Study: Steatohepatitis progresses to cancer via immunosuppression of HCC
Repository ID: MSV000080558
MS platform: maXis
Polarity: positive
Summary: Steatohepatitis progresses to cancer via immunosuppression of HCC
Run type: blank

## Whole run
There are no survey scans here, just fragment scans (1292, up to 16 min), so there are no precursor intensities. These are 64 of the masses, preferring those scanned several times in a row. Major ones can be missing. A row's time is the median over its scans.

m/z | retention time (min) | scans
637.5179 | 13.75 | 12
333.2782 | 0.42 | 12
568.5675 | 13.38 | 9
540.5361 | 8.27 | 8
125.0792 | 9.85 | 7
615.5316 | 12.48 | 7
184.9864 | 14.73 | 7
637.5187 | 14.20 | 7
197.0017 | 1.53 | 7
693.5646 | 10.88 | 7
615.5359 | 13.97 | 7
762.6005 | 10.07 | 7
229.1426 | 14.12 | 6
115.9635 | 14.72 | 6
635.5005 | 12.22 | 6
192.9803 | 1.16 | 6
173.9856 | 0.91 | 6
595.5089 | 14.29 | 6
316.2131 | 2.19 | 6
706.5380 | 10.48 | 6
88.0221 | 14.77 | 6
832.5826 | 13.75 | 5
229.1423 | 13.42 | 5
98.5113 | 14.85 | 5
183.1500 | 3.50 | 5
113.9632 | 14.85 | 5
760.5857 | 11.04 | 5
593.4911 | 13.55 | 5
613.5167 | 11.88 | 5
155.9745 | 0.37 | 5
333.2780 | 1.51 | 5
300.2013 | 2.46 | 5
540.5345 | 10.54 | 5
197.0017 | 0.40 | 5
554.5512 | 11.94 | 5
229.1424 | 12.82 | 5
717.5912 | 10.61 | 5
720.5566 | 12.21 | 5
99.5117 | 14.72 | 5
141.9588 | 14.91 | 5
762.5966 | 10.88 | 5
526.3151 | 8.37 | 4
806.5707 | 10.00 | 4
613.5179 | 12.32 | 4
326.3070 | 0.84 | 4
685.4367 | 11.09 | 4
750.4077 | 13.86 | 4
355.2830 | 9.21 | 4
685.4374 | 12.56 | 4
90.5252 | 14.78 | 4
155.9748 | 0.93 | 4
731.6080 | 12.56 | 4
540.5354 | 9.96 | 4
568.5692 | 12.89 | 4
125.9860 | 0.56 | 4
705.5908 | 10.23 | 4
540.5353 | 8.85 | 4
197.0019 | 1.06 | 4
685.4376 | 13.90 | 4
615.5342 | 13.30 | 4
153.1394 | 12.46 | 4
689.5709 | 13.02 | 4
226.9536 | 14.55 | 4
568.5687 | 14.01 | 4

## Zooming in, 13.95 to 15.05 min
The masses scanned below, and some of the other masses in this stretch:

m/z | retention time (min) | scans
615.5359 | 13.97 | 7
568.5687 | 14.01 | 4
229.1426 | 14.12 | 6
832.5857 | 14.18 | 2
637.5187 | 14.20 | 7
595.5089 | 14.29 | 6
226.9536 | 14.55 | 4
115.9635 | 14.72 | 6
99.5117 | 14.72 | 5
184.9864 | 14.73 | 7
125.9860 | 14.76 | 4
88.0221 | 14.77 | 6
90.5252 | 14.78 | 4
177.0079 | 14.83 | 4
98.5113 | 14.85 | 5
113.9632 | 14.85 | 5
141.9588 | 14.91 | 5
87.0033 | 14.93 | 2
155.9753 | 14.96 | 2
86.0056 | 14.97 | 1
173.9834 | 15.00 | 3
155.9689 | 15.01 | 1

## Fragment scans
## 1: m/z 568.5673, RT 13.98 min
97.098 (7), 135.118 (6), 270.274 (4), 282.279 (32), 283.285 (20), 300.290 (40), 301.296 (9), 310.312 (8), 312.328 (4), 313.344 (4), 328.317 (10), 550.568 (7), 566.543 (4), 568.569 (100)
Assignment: Ion formula C36H74NO3+; adduct and structure open. (p = 0.92).
Peak formulas, by exact mass: 568.569 C36H74NO3+ precursor | 313.344 C21H45O+ | 312.328 C20H42NO+ | 310.312 C20H40NO+ | 300.290 C18H38NO2+ | 282.279 C18H36NO+ | 135.118 C10H15+

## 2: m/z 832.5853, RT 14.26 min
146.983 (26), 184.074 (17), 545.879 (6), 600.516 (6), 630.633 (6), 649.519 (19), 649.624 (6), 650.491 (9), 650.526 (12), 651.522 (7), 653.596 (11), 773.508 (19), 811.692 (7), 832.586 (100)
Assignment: C48H83NO8P+; most likely C48H82NO8P as [M+H]+. No structure assigned. (p = 0.75). Likely class: Glycerophospholipids.
Peak formulas, by exact mass: 832.586 C48H83NO8P+ precursor | 773.508 C45H74O8P+ (loss of C3H9N) | 649.624 C46H81O+ (loss of C2H2NO7P) | 146.983 C4H4O4P+

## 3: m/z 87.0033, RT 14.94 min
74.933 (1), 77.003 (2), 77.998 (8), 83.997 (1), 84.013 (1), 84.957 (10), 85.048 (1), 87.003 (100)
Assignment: Reads as inorganic or metal-containing ion. (p = 0.80)

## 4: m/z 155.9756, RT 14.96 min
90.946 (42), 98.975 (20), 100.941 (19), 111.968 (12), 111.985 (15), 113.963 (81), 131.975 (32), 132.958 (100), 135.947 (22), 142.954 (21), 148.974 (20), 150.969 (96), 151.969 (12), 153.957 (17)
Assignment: Reads as inorganic or metal-containing ion. (p = 0.80)

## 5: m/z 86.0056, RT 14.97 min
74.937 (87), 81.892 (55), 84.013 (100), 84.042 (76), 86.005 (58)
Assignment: Best ion formula, uncertain: C3H4NS+.

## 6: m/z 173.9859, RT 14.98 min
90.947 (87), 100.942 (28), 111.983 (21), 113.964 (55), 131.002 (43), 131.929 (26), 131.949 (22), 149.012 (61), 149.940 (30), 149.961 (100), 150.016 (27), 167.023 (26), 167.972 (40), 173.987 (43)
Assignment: Reads as inorganic or metal-containing ion. This scan alone may not settle the call. (p = 0.78)

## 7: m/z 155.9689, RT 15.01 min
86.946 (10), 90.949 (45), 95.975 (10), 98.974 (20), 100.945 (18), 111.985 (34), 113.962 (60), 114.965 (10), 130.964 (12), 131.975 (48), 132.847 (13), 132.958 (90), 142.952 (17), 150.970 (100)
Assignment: Reads as inorganic or metal-containing ion. (p = 0.80)

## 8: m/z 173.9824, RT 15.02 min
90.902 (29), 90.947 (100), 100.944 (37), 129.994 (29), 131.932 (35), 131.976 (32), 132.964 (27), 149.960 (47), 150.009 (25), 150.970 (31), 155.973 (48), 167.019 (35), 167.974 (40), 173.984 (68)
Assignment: Reads as inorganic or metal-containing ion. This scan alone may not settle the call. (p = 0.71)

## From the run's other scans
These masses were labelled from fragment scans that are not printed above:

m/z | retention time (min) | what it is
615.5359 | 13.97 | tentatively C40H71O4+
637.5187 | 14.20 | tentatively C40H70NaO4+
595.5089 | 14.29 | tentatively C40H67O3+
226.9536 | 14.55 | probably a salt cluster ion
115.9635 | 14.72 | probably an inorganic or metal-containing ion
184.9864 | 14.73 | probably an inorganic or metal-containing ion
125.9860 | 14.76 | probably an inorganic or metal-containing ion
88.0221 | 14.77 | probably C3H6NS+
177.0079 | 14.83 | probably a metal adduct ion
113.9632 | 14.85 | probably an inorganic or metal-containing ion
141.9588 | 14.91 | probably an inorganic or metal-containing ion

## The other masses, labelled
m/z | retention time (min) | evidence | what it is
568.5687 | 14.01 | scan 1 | C36H74NO3+
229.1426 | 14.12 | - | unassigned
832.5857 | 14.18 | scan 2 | probably C48H82NO8P [M+H]+
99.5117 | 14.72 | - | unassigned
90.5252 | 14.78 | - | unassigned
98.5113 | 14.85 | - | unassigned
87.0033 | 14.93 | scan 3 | probably an inorganic or metal-containing ion
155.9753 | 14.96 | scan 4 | probably an inorganic or metal-containing ion
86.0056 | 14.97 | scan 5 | tentatively C3H4NS+
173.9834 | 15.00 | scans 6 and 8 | probably an inorganic or metal-containing ion
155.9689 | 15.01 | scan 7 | probably an inorganic or metal-containing ion